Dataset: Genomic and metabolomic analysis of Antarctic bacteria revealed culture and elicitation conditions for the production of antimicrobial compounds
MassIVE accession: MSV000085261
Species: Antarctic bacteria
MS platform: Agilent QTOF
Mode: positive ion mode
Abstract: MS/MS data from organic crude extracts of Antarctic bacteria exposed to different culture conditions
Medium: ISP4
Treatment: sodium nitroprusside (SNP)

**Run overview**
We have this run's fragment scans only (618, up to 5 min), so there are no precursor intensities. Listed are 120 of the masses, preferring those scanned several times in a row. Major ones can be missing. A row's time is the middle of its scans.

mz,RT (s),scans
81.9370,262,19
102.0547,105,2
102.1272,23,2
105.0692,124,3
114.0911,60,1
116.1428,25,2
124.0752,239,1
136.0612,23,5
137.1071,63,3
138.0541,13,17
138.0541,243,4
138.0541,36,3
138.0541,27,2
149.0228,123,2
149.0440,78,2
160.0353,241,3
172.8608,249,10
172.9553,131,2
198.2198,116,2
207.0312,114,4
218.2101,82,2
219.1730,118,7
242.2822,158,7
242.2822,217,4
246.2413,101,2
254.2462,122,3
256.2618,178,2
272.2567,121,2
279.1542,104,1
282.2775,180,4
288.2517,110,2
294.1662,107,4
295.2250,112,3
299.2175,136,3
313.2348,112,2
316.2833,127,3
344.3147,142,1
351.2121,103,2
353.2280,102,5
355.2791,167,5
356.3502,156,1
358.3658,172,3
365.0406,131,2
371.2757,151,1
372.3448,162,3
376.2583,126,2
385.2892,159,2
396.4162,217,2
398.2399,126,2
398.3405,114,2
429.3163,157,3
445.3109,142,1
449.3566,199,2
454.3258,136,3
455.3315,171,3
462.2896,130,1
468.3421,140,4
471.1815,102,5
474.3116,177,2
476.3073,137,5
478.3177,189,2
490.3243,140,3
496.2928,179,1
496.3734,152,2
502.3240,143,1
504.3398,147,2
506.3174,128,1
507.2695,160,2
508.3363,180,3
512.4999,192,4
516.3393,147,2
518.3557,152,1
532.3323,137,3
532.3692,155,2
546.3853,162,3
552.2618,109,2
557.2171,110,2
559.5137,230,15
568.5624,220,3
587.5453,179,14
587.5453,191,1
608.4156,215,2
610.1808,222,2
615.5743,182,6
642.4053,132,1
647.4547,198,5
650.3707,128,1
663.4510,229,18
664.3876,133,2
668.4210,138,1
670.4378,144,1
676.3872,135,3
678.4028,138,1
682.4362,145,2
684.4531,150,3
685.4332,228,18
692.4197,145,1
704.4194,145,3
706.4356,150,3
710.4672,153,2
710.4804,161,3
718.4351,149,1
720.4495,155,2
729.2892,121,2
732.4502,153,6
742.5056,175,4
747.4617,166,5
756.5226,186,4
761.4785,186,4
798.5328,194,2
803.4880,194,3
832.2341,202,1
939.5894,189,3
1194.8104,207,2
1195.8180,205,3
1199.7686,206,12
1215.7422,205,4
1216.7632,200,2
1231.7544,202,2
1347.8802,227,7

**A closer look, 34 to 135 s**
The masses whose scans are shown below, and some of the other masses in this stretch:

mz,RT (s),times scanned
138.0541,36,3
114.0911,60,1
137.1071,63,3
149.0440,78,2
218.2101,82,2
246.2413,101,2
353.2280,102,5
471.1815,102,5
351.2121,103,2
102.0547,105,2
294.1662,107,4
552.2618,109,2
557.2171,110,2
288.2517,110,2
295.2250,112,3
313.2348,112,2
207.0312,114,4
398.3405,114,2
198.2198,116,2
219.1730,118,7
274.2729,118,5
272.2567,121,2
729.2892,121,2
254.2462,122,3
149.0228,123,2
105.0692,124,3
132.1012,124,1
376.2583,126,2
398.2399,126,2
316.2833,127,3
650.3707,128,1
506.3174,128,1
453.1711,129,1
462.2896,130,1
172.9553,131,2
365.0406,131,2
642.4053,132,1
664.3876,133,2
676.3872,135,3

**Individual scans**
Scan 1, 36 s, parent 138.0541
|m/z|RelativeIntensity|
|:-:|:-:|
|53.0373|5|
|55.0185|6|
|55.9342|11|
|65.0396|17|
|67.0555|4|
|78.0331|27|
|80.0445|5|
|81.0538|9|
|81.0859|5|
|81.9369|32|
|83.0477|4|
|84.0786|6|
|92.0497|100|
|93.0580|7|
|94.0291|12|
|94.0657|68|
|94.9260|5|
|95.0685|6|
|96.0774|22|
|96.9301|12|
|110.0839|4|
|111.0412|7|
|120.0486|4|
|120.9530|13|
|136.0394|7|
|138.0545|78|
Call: Composition C7H8NO2+; not identified further. Confidence 1.00. Likely class: Pyridines and derivatives.
Annotated peaks:
  138.0545 C7H8NO2+ precursor
  94.0657 C6H8N+ (loss of CO2)
  94.0291 C5H4NO+ (loss of C2H4O)
  92.0497 C6H6N+ (loss of CH2O2)
  83.0477 C5H7O+ (loss of C2HNO)
  78.0331 C5H4N+ (loss of C2H4O2)
  67.0555 C5H7+ (loss of C2HNO2)
  65.0396 C5H5+ (loss of C2H3NO2)
  55.0185 C3H3O+ (loss of C4H5NO)
  53.0373 C4H5+ (loss of C3H3NO2)

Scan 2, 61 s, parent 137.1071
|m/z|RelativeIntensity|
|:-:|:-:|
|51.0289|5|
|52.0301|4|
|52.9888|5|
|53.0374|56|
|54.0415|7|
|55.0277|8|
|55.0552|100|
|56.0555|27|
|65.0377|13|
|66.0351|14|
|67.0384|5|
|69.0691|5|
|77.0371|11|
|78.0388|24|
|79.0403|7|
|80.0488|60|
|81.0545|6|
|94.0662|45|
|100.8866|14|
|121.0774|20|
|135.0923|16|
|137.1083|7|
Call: Composition C8H13N2+; not identified further. Confidence 1.00.
Annotated peaks:
  137.1083 C8H13N2+ precursor
  94.0662 C6H8N+ (loss of C2H5N)
  80.0488 C5H6N+ (loss of C3H7N)
  77.0371 C6H5+ (loss of C2H8N2)
  69.0691 C5H9+ (loss of C3H4N2)
  66.0351 C4H4N+ (loss of C4H9N)
  65.0377 C5H5+ (loss of C3H8N2)
  55.0552 C4H7+ (loss of C4H6N2)
  55.0277 C2H3N2+ (loss of C6H10)
  53.0374 C4H5+ (loss of C4H8N2)

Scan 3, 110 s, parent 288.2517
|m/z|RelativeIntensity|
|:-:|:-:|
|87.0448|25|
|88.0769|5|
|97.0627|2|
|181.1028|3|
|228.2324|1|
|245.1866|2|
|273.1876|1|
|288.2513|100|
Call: Composition C16H34NO3+; not identified further. Confidence 0.98.
Annotated peaks:
  288.2513 C16H34NO3+ precursor
  228.2324 C14H30NO+ (loss of C2H4O2)
  88.0769 C4H10NO+
  87.0448 C4H7O2+

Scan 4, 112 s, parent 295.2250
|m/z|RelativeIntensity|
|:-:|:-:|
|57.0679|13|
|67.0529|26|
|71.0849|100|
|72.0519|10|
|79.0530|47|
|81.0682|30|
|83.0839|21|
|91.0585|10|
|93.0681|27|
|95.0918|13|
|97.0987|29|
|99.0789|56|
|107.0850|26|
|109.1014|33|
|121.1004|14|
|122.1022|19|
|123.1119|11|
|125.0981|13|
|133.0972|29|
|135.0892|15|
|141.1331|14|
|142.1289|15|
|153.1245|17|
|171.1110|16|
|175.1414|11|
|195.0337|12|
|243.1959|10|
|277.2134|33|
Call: Composition C18H31O3+; not identified further. Confidence 1.00.
Annotated peaks:
  277.2134 C18H29O2+ (loss of H2O)
  243.1959 C14H27O3+ (loss of C4H4)
  121.1004 C9H13+
  109.1014 C8H13+
  107.0850 C8H11+
  99.0789 C6H11O+
  93.0681 C7H9+
  83.0839 C6H11+
  81.0682 C6H9+
  79.0530 C6H7+
  71.0849 C5H11+
  67.0529 C5H7+

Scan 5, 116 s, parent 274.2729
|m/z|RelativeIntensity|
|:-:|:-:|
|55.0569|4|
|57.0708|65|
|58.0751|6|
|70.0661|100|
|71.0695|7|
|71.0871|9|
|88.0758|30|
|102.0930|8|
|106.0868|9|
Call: Composition C16H36NO2+; not identified further. Confidence 0.99.
Chance of each structure:
  33% Lauryldiethanolamine, CCCCCCCCCCCCN(CCO)CCO as [M+H]+
  5% 2-[2-ethyldecyl(2-hydroxyethyl)amino]ethanol, CCCCCCCCC(CC)CN(CCO)CCO as [M+H]+
  4% Palmitic acid, CCCCCCCCCCCCCCCC(=O)O as [M+NH4]+
  58% not listed
Annotated peaks:
  106.0868 C4H12NO2+
  88.0758 C4H10NO+
  70.0661 C4H8N+
  57.0708 C4H9+

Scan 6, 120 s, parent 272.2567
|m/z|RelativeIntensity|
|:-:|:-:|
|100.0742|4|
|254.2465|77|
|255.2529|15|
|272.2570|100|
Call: Ion C16H34NO2+, likely [M+H]+ of C16H33NO2; structure open. Confidence 0.80.
Chance of each structure for C16H33NO2 [M+H]+:
  11% CCCCCCCCCCCCN1CCOC(O)C1 (in silico)
  89% not listed
Annotated peaks:
  272.2570 C16H34NO2+ precursor
  254.2465 C16H32NO+ (loss of H2O)
  100.0742 C5H10NO+

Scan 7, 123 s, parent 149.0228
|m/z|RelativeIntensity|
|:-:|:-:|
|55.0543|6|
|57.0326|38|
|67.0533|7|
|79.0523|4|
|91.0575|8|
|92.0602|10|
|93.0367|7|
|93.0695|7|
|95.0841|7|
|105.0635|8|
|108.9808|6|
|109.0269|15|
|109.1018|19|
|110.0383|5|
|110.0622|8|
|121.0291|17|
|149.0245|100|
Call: Ion formula probably C8H5O3+.

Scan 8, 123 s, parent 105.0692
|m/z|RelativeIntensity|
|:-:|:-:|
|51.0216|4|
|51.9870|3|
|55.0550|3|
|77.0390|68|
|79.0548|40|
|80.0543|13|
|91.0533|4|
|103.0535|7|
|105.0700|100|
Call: Composition C8H9+; not identified further. Confidence 1.00.
Annotated peaks:
  105.0700 C8H9+ precursor
  91.0533 C7H7+ (loss of CH2)
  79.0548 C6H7+ (loss of C2H2)
  77.0390 C6H5+ (loss of C2H4)
  55.0550 C4H7+ (loss of C4H2)
  51.0216 C4H3+ (loss of C4H6)

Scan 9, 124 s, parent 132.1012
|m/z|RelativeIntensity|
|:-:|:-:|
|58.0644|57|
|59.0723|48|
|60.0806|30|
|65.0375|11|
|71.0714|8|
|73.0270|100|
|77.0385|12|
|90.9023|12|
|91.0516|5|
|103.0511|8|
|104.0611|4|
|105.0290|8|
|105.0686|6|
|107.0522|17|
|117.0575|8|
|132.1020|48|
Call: Ion C6H14NO2+, likely [M+H]+ of C6H13NO2; structure open. Confidence 0.87.
Chance of each structure for C6H13NO2 [M+H]+:
  54% Beta-alanine betaine, C[N+](C)(C)CCC(=O)[O-]
  46% not listed
Annotated peaks:
  132.1020 C6H14NO2+ precursor
  73.0270 C3H5O2+ (loss of C3H9N)
  65.0375 C5H5+
  60.0806 C3H10N+ (loss of C3H4O2)
  58.0644 C3H8N+ (loss of C3H6O2)

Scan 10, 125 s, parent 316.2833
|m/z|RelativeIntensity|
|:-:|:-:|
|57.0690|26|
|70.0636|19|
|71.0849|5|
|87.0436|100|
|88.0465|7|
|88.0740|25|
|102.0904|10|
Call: Composition C18H38NO3+; not identified further. A better scan would help confirm this. Confidence 0.96.
Annotated peaks:
  102.0904 C5H12NO+
  88.0740 C4H10NO+
  87.0436 C4H7O2+
  71.0849 C5H11+
  70.0636 C4H8N+
  57.0690 C4H9+

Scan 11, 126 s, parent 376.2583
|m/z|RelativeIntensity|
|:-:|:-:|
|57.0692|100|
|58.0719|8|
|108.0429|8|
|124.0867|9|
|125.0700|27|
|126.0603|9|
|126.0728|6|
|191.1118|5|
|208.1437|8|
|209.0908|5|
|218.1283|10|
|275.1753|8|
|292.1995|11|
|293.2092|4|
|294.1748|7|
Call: Ion C21H34N3O3+, likely [M+H]+ of C21H33N3O3; structure open. Confidence 0.78.
Chance of each structure for C21H33N3O3 [M+H]+:
  27% CC(C)(C)C(=O)Nc1cc(NC(=O)C(C)(C)C)cc(NC(=O)C(C)(C)C)c1
  73% not listed
Annotated peaks:
  293.2092 C18H29O3+ (loss of C3H5N3)
  292.1995 C16H26N3O2+ (loss of C5H8O)
  275.1753 C16H23N2O2+
  218.1283 C12H16N3O+
  209.0908 C10H13N2O3+
  208.1437 C11H18N3O+
  125.0700 C6H9N2O+
  124.0867 C6H10N3+
  108.0429 C6H6NO+
  57.0692 C4H9+

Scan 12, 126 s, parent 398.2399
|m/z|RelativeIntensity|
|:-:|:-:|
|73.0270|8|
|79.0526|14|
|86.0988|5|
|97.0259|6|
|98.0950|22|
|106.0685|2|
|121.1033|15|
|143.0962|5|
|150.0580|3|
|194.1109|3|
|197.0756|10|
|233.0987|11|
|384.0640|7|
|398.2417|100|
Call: Elutes with scan 11, and the two masses fit one molecule, C21H33N3O3, as [M+H]+ there and [M+Na]+ here. So this ion is probably C21H33N3NaO3+.
Annotated peaks:
  398.2417 C21H33N3NaO3+ precursor
  98.0950 C6H12N+
  97.0259 C3H6NaO2+

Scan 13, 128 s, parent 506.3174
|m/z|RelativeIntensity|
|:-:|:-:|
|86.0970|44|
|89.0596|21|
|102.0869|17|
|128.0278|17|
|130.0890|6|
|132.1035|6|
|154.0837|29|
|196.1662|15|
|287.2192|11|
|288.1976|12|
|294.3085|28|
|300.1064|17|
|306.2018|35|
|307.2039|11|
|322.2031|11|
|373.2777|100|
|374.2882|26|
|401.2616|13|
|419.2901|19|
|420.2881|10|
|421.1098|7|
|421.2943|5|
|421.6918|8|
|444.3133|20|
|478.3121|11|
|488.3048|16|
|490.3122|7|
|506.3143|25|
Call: Losses from the precursor: H2O to 488.3048. Low-mass fragments fit 89.0596 C4H9O2+, 86.0970 C5H12N+. Possible markers: 89.0596 (polyethylene glycol unit), 86.0970 (leucine or isoleucine immonium). No confident formula. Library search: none.

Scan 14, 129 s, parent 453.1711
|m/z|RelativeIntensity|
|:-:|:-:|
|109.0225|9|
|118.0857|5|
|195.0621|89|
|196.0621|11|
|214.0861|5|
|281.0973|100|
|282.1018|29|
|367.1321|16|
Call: [M+Na]+ of C20H30O10; best candidate, uncertain: CC1CC(=O)OC(C)CC(=O)OC(C)CC(=O)OC(C)CC(=O)OC(C)CC(=O)O1. Confidence 0.51. Likely class: Carboxylic acids and derivatives.
Chance of each structure for C20H30O10 [M+Na]+:
  51% CC1CC(=O)OC(C)CC(=O)OC(C)CC(=O)OC(C)CC(=O)OC(C)CC(=O)O1
  4% CCC1OC(=O)C(CC)OC(=O)C(CC)OC(=O)C(CC)OC(=O)C(CC)OC1=O
  45% not listed
Annotated peaks:
  367.1321 C16H24NaO8+ (loss of C4H6O2)
  281.0973 C12H18NaO6+
  195.0621 C8H12NaO4+

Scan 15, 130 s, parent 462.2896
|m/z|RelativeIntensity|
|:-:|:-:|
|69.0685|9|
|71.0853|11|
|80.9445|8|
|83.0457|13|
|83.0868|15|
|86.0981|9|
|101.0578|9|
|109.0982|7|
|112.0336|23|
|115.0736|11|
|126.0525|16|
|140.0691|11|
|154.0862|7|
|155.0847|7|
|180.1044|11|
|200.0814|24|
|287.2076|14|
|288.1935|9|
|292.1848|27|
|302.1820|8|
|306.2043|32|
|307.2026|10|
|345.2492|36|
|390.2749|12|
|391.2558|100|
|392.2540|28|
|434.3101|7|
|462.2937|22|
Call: Low-mass fragments fit 83.0868 C6H11+, 71.0853 C5H11+, 69.0685 C5H9+. No confident formula. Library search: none.

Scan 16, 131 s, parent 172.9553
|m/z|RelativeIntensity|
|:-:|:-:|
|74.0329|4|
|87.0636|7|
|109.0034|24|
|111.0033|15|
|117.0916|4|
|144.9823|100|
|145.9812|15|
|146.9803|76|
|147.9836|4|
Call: Likely inorganic or metal-containing ion. Confidence 0.80.

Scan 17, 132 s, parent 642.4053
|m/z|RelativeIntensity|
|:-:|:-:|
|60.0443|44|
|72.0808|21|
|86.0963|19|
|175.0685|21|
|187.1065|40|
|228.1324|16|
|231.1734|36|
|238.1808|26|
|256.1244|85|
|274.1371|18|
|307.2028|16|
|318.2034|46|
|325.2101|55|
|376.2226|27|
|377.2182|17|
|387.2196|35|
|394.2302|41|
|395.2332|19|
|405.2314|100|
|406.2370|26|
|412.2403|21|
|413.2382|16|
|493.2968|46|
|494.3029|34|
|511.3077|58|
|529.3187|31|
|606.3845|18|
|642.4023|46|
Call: Ion C31H56N5O9+, likely [M+H]+ of C31H55N5O9; structure open. Confidence 0.96.
Chance of each structure for C31H55N5O9 [M+H]+:
  15% Stephensiolide D, CCCCCCCCCC(=O)NC1C(=O)NC(CO)C(=O)NC(CO)C(=O)NC(C(C)C)C(=O)NC(C(C)CC)C(=O)OC1C
  85% not listed
Annotated peaks:
  642.4023 C31H56N5O9+ precursor
  606.3845 C31H52N5O7+ (loss of 2 H2O)
  529.3187 C25H45N4O8+
  511.3077 C25H43N4O7+
  413.2382 C19H33N4O6+
  405.2314 C17H33N4O7+
  376.2226 C20H30N3O4+
  256.1244 C6H18N5O6+
  238.1808 C14H24NO2+
  231.1734 C16H23O+
  228.1324 C10H18N3O3+
  187.1065 C8H15N2O3+
  86.0963 C5H12N+
  72.0808 C4H10N+
  60.0443 C2H6NO+

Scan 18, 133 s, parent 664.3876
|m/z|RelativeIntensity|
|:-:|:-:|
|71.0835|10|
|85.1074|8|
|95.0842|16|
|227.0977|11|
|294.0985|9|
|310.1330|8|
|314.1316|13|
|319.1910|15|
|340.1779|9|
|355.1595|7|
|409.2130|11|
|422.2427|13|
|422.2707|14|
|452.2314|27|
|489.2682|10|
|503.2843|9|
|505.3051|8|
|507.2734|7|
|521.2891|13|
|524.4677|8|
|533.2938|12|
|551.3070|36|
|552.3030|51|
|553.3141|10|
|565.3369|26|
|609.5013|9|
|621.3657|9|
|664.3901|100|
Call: Comes out with scan 17, and together they fit one molecule, C31H55N5O9, as [M+H]+ there and [M+Na]+ here. The ion is then C31H55N5NaO9+.

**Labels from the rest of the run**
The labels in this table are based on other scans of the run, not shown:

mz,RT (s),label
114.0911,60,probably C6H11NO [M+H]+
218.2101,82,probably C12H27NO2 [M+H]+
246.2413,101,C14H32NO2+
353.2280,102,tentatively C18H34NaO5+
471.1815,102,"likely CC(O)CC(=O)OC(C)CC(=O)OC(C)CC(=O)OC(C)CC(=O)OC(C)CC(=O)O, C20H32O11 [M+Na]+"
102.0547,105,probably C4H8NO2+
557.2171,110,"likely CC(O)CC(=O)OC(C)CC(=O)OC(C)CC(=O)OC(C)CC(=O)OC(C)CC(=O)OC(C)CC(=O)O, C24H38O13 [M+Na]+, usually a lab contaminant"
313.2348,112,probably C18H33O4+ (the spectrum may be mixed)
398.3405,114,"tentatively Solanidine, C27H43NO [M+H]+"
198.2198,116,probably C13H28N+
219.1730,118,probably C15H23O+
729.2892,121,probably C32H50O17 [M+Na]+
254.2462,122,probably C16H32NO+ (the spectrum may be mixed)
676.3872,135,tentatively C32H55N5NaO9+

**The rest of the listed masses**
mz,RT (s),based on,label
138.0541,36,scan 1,C7H8NO2+
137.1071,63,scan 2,C8H13N2+
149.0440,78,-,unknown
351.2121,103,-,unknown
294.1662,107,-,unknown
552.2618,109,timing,"probably [M+NH4]+ of the molecule that gives 557.2171 (C24H38O13), usually a lab contaminant"
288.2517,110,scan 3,C16H34NO3+
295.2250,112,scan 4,C18H31O3+
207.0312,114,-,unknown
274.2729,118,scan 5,C16H36NO2+
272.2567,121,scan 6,probably C16H33NO2 [M+H]+
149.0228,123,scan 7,tentatively C8H5O3+
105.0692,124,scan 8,C8H9+
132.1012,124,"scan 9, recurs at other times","probably C6H13NO2 [M+H]+ (perhaps background, or a peak's tail)"
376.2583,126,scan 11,probably C21H33N3O3 [M+H]+
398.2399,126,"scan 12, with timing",probably [M+Na]+ of the molecule that gives 376.2583 (C21H33N3O3)
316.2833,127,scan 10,probably C18H38NO3+
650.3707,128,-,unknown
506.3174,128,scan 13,unknown
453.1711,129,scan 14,"tentatively CC1CC(=O)OC(C)CC(=O)OC(C)CC(=O)OC(C)CC(=O)OC(C)CC(=O)O1, C20H30O10 [M+Na]+, usually a lab contaminant"
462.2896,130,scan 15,unknown
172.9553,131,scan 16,probably an inorganic or metal-containing ion
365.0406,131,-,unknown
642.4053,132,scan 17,probably C31H55N5O9 [M+H]+
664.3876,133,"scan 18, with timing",probably [M+Na]+ of the molecule that gives 642.4053 (C31H55N5O9)

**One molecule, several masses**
- At 110 s, 2 masses probably come from one molecule, likely CC(O)CC(=O)OC(C)CC(=O)OC(C)CC(=O)OC(C)CC(=O)OC(C)CC(=O)OC(C)CC(=O)O (C24H38O13), usually a lab contaminant: 557.2171 [M+Na]+ and 552.2618 [M+NH4]+.
- At 126 s, 2 masses probably come from one molecule, C21H33N3O3: 376.2583 [M+H]+ and 398.2399 [M+Na]+.
- At 132 s, 2 masses probably come from one molecule, C31H55N5O9: 642.4053 [M+H]+ and 664.3876 [M+Na]+.